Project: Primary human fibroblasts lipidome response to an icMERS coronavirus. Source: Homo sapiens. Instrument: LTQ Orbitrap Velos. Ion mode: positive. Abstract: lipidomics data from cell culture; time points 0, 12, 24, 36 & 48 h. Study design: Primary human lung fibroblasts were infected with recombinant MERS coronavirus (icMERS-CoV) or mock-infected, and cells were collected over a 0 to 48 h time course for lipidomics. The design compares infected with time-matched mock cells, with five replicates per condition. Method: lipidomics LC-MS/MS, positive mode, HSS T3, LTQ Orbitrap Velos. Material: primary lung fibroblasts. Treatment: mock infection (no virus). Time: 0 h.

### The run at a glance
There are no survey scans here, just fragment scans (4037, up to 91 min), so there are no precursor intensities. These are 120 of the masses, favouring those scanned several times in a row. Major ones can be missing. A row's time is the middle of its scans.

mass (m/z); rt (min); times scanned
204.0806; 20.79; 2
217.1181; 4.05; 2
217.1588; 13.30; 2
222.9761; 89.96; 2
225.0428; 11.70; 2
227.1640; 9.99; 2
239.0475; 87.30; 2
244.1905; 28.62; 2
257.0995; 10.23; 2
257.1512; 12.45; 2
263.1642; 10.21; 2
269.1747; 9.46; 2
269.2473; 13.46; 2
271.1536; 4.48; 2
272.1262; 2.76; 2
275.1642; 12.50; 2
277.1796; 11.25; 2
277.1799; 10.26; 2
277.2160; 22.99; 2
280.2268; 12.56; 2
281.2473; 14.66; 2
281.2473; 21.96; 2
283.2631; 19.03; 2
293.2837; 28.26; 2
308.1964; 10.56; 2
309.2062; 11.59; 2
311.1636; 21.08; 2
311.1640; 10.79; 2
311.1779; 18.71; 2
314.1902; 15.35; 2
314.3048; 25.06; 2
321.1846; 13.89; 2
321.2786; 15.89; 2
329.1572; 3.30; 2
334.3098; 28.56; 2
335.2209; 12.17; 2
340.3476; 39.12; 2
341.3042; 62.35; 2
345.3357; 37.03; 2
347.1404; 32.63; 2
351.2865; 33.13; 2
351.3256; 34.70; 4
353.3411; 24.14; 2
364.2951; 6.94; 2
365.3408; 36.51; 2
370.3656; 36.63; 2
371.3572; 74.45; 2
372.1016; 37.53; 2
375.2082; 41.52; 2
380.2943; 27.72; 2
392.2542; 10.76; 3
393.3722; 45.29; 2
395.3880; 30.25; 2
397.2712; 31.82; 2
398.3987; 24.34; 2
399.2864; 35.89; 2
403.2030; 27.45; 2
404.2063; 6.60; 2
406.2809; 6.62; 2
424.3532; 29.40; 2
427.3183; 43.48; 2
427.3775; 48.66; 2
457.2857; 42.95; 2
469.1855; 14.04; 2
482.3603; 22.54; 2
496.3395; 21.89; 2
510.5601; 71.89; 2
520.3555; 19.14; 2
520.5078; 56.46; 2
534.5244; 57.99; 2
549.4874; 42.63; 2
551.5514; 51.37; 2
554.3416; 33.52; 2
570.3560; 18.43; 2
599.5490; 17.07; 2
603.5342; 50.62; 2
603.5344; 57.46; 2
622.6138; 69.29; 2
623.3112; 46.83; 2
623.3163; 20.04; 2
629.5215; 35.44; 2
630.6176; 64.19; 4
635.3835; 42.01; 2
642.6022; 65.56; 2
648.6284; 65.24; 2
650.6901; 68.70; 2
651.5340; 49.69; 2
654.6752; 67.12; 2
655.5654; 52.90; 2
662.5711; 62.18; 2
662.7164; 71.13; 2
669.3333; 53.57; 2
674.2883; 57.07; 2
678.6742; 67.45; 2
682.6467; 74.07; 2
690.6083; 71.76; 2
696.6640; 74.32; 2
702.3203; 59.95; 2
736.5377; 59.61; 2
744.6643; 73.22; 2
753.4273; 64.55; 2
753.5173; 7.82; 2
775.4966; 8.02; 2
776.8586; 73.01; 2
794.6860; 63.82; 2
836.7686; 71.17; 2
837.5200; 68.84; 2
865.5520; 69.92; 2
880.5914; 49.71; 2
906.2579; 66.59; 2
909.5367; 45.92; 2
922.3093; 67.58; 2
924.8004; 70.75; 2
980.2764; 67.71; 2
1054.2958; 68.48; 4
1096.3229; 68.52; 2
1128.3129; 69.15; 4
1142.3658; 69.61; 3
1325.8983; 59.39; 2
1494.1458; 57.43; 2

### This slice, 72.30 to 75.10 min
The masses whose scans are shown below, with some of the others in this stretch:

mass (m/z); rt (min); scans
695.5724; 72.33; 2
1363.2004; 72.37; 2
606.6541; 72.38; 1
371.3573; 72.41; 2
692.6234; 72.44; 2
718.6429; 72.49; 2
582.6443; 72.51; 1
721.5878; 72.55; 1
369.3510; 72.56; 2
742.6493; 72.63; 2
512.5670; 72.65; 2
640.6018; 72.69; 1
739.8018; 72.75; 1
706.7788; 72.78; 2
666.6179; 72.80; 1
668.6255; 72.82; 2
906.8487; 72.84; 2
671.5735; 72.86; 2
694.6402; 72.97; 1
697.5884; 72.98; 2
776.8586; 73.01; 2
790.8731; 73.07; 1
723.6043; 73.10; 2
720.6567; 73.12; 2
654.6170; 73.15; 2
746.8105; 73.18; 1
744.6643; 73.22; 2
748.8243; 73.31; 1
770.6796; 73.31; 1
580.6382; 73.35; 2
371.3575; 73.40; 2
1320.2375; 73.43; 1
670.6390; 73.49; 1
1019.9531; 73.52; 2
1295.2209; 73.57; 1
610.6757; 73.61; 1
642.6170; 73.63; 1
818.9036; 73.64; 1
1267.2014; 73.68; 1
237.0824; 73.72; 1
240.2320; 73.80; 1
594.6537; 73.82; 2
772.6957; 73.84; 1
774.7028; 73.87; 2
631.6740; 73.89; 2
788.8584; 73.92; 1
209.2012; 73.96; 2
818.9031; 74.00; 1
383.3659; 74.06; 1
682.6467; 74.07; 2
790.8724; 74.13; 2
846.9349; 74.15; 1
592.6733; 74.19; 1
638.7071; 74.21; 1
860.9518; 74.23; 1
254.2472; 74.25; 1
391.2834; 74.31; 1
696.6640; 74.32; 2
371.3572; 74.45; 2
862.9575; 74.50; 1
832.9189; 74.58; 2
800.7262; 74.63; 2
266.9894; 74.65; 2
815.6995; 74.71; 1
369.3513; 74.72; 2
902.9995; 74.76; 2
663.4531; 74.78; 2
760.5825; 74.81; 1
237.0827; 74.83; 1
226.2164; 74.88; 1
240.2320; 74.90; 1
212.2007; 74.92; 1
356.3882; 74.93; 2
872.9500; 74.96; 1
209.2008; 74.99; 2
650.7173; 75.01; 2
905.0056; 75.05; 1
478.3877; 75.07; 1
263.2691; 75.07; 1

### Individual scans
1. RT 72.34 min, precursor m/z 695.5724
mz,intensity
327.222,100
Ion formula C47H76NaO2+; adduct and structure open. A better scan would help confirm this. Much of the strong signal is not assigned to this ion.

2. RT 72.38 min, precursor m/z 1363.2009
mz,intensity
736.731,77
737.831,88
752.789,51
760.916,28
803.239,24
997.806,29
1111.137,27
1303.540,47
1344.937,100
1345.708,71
Ion formula C94H156NO4+; adduct and structure open. Another ion of the same compound would help confirm this. Much of the strong signal is not assigned to this ion.

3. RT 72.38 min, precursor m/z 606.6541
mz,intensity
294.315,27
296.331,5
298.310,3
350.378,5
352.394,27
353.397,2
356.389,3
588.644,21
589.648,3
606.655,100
Ion formula probably C41H84NO+.
Assigned peaks:
294.315: C20H40N+
296.331: C20H42N+
298.310: C19H40NO+
350.378: C24H48N+
352.394: C24H50N+
356.389: C23H50NO+
588.644: C41H82N+ loss of H2O
606.655: precursor
Possible structures for C41H83NO [M+H]+ (probability):
CCCCCCCCC=CCCCCCCCC[N+](C)([O-])CCCCCCCCCCCCCCCCCCCCCC (in silico), p=0.19
not listed, p=0.81

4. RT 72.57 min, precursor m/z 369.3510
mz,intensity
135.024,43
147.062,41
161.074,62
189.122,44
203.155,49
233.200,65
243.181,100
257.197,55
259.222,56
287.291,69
Ion formula C27H45+; adduct and structure open. A better scan would help confirm this. Much of the strong signal is not assigned to this ion.

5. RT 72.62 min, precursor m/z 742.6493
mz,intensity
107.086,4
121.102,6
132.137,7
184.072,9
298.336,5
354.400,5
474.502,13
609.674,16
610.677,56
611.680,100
Ion formula probably C51H84NO2+. A better scan would help confirm this.

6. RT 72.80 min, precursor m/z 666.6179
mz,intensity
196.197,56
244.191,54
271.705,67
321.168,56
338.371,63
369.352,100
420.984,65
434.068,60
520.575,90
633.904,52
Fragments are those of a cholesteryl ester. Mass fits CE 18:2, C45H76O2, as [M+NH4]+.
Assigned peaks:
369.352: C27H45+

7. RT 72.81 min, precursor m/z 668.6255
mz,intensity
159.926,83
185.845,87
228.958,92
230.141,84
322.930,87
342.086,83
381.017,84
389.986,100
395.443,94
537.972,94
Ion formula probably C45H80NO2+. What was isolated is the M+2 isotope of that ion.

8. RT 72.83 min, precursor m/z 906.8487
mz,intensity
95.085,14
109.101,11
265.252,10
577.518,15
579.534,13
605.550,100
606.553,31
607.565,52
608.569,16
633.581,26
Level 3: TG 54:1 | C57H108O6 | [M+NH4]+.
Assigned peaks:
95.085: C7H11+
109.101: C8H13+
265.252: C18H33O+
577.518: C37H69O4+
579.534: C37H71O4+
605.550: C39H73O4+
607.565: C39H75O4+
633.581: C41H77O4+

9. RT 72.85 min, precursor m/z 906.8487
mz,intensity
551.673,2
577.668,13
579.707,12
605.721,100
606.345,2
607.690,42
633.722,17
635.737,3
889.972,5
Ion formula probably C57H112NO6+.

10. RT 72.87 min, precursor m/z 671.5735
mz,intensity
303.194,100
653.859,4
Elutes with scan 6, and the two masses fit one molecule, C45H76O2, as [M+NH4]+ there and [M+Na]+ here. The ion is then C45H76NaO2+.

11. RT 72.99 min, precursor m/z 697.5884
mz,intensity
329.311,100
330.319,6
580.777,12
Ion formula C47H78NaO2+; adduct and structure open. A better scan would help confirm this. Much of the strong signal is not assigned to this ion.

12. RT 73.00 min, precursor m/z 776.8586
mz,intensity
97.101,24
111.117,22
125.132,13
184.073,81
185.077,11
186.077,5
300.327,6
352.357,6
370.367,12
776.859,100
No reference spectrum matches. No formula scored well. Small ions: 125.132 C9H17+, 111.117 C8H15+, 97.101 C7H13+.

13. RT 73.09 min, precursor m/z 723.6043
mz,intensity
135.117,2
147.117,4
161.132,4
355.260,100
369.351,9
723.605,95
Tentatively the lipid CE 22:4 (C49H80O2, [M+Na]+).
Assigned peaks:
355.260: C22H36NaO2+
369.351: C27H45+
723.605: precursor

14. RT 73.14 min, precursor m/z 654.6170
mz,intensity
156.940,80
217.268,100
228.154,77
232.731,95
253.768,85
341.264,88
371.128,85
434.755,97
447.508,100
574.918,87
Ion formula probably C44H80NO2+. A better scan would help confirm this.

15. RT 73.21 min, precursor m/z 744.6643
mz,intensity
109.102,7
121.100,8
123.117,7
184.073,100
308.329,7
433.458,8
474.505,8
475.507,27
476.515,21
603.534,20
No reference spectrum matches. No formula scored well. Small ions: 123.117 C9H15+, 109.102 C8H13+.

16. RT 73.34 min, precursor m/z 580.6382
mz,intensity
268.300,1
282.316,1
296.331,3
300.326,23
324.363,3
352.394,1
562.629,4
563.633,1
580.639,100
Ion C39H82NO+, likely [M+H]+ of C39H81NO; structure open. Likely class: Organonitrogen compounds.
Assigned peaks:
268.300: C18H38N+
296.331: C20H42N+
300.326: C19H42NO+
324.363: C22H46N+
352.394: C24H50N+
562.629: C39H80N+ loss of H2O
580.639: precursor

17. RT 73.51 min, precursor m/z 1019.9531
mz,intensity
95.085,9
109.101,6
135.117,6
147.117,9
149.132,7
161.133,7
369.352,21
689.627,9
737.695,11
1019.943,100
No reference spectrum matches. No formula scored well. Small ions: 161.133 C12H17+, 149.132 C11H17+, 147.117 C11H15+, 135.117 C10H15+, 109.101 C8H13+, 95.085 C7H11+.

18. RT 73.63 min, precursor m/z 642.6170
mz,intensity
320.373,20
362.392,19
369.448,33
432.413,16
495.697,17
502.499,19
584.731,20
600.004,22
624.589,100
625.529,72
Ion formula probably C43H80NO2+.

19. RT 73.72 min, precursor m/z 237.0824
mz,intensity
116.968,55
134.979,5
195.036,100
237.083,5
Reads as inorganic or metal-containing ion.

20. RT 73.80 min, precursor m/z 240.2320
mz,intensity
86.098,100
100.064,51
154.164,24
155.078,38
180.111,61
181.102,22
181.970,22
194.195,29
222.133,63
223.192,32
Ion formula probably C15H30NO+. Much of the strong signal is not assigned to this ion.

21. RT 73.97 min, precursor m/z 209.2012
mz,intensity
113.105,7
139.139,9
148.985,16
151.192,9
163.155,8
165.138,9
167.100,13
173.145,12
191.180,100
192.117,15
Ion formula C13H25N2+; adduct and structure open. A better scan would help confirm this. Much of the strong signal is not assigned to this ion.

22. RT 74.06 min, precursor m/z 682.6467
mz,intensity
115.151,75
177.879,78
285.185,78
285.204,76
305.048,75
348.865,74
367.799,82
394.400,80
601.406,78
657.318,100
Ion formula probably C46H84NO2+. A better scan would help confirm this.

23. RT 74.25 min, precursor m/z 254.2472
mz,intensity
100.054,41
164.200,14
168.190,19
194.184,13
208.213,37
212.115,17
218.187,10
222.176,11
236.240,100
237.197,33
Ion formula probably C16H32NO+. Much of the strong signal is not assigned to this ion.

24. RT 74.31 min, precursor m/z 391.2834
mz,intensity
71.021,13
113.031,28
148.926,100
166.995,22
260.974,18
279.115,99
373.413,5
Ion formula probably C24H39O4+. A better scan would help confirm this. Much of the strong signal is not assigned to this ion.

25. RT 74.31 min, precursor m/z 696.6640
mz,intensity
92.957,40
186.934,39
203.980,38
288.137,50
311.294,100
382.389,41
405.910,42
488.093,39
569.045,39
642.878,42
Ion formula probably C47H86NO2+.

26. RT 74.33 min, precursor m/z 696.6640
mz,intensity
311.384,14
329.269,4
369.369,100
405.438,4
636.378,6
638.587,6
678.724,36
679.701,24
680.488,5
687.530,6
Ion formula probably C47H86NO2+. A better scan would help confirm this.

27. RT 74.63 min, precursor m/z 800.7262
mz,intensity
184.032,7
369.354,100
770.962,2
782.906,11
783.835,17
Ion formula probably C55H94NO2+.

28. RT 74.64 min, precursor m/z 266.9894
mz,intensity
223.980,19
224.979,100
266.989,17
Reads as inorganic or metal-containing ion.

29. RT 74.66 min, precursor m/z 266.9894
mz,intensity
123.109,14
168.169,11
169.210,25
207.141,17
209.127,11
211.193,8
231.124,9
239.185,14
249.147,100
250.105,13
Reads as inorganic or metal-containing ion. A better scan would help confirm this.

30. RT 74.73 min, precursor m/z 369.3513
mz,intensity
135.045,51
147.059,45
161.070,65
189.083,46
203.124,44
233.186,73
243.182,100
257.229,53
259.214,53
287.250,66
Ion formula C27H45+; adduct and structure open. A better scan would help confirm this. Much of the strong signal is not assigned to this ion.

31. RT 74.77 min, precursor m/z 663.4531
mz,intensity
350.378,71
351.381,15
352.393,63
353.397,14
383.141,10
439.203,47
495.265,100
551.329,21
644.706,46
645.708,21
Ion formula C42H64O4P+; adduct and structure open. A better scan would help confirm this.

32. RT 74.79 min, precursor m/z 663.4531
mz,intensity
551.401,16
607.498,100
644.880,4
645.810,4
Ion formula C42H64O4P+; adduct and structure open. A better scan would help confirm this.

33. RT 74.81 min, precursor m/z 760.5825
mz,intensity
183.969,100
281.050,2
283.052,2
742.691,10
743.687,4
Ion formula probably C42H83NO8P+. A better scan would help confirm this. Much of the strong signal is not assigned to this ion.

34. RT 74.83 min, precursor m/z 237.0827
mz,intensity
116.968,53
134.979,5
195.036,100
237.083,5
Reads as inorganic or metal-containing ion.

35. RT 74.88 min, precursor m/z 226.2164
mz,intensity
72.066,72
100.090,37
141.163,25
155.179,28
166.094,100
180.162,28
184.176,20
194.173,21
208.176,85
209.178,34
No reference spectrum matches. No formula scored well. Small ions: 155.179 C11H23+, 141.163 C10H21+.

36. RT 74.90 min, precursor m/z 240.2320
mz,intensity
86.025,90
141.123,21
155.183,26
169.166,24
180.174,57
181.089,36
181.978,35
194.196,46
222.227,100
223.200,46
Ion formula probably C15H30NO+. Much of the strong signal is not assigned to this ion.

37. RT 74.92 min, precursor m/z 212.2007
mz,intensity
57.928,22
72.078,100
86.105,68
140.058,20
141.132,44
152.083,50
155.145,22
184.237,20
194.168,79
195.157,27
Ion formula probably C13H26NO+. Much of the strong signal is not assigned to this ion.

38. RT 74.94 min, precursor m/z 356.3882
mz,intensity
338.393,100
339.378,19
Ion formula C23H50NO+; adduct and structure open. A better scan would help confirm this. Much of the strong signal is not assigned to this ion.

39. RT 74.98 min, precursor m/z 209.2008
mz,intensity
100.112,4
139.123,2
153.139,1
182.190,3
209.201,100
Ion C13H25N2+, likely [M+H]+ of C13H24N2; structure open.
Assigned peaks:
100.112: C6H14N+
139.123: C8H15N2+ loss of C5H10
153.139: C9H17N2+ loss of C4H8
182.190: C12H24N+ loss of HCN
209.201: precursor

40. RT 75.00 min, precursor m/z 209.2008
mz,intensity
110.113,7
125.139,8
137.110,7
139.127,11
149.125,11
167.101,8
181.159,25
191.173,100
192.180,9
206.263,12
Ion formula C13H25N2+; adduct and structure open. A better scan would help confirm this. Much of the strong signal is not assigned to this ion.

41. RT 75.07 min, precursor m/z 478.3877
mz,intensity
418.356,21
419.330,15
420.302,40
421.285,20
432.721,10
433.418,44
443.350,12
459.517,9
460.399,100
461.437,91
Ion formula probably C29H52NO4+. A better scan would help confirm this. Much of the strong signal is not assigned to this ion.

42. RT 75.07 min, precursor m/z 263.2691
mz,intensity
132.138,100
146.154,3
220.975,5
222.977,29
Ion formula probably C14H35N2O2+.
Assigned peaks:
132.138: C7H18NO+

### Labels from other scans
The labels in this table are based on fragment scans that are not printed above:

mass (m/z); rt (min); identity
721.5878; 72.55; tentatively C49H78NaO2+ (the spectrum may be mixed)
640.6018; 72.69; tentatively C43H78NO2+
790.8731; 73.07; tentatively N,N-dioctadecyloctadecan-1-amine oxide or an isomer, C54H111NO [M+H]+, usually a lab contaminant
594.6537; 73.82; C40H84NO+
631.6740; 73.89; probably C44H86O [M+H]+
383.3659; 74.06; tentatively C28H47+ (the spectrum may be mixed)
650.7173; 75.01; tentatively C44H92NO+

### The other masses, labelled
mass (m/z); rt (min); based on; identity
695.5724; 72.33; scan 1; probably C47H76NaO2+ (the spectrum may be mixed)
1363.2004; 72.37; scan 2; probably C94H156NO4+ (the spectrum may be mixed)
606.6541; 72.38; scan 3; tentatively C41H84NO+
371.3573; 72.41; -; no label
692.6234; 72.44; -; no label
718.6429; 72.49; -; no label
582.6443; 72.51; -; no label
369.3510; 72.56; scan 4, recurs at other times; probably C27H45+ (the spectrum may be mixed) (perhaps background, or a peak's tail)
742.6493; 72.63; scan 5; tentatively C51H84NO2+
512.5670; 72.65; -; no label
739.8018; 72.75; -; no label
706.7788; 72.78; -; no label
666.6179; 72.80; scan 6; CE 18:2, C45H76O2 [M+NH4]+
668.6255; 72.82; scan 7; perhaps an isotope peak of C45H80NO2+
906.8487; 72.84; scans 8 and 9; TG 54:1, C57H108O6 [M+NH4]+
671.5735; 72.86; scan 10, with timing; probably [M+Na]+ of the molecule that gives 666.6179 (CE 18:2)
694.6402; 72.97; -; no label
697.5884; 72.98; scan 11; probably C47H78NaO2+ (the spectrum may be mixed)
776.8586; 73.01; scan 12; no label
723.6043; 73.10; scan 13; tentatively CE 22:4, C49H80O2 [M+Na]+
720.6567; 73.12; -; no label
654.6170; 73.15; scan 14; tentatively C44H80NO2+
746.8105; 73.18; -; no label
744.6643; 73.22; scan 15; no label
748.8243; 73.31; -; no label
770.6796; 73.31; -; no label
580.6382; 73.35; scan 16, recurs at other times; probably C39H81NO [M+H]+ (perhaps background, or a peak's tail)
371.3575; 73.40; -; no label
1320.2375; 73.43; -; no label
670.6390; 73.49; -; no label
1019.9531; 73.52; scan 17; no label
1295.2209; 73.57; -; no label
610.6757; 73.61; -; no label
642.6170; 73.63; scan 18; tentatively C43H80NO2+
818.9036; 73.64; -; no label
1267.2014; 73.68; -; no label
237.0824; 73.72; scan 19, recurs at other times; probably an inorganic or metal-containing ion (perhaps background, or a peak's tail)
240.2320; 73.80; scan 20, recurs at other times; tentatively C15H30NO+ (the spectrum may be mixed) (perhaps background, or a peak's tail)
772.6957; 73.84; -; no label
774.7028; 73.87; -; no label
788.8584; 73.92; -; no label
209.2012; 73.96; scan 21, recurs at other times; probably C13H25N2+ (the spectrum may be mixed) (perhaps background, or a peak's tail)
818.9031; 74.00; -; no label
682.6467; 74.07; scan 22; tentatively C46H84NO2+
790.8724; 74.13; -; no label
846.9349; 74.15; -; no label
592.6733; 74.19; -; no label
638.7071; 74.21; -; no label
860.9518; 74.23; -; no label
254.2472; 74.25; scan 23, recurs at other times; tentatively C16H32NO+ (the spectrum may be mixed) (perhaps background, or a peak's tail)
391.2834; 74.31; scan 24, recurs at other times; tentatively C24H39O4+ (the spectrum may be mixed) (perhaps background, or a peak's tail)
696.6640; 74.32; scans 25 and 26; tentatively C47H86NO2+
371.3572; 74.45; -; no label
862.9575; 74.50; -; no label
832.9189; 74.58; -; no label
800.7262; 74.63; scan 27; tentatively C55H94NO2+
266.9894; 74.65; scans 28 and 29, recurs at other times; probably an inorganic or metal-containing ion (perhaps background, or a peak's tail)
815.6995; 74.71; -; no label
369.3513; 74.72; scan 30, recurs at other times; probably C27H45+ (the spectrum may be mixed) (perhaps background, or a peak's tail)
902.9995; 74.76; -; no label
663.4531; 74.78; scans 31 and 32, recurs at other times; probably C42H64O4P+ (perhaps background, or a peak's tail)
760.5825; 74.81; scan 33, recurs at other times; tentatively C42H83NO8P+ (the spectrum may be mixed) (perhaps background, or a peak's tail)
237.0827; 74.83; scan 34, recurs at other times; probably an inorganic or metal-containing ion (perhaps background, or a peak's tail)
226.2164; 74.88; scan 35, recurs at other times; no label (perhaps background, or a peak's tail)
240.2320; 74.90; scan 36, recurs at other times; tentatively C15H30NO+ (the spectrum may be mixed) (perhaps background, or a peak's tail)
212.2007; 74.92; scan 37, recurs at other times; tentatively C13H26NO+ (the spectrum may be mixed) (perhaps background, or a peak's tail)
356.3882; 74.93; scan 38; probably C23H50NO+ (the spectrum may be mixed)
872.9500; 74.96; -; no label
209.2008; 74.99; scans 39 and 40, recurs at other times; probably C13H24N2 [M+H]+ (perhaps background, or a peak's tail)
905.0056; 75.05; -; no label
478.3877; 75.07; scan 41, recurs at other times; tentatively C29H52NO4+ (the spectrum may be mixed) (perhaps background, or a peak's tail)
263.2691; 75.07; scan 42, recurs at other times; tentatively C14H35N2O2+ (perhaps background, or a peak's tail)

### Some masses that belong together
- At 72.80 min, 2 masses probably come from one molecule, CE 18:2 (C45H76O2): 666.6179 [M+NH4]+ and 671.5735 [M+Na]+.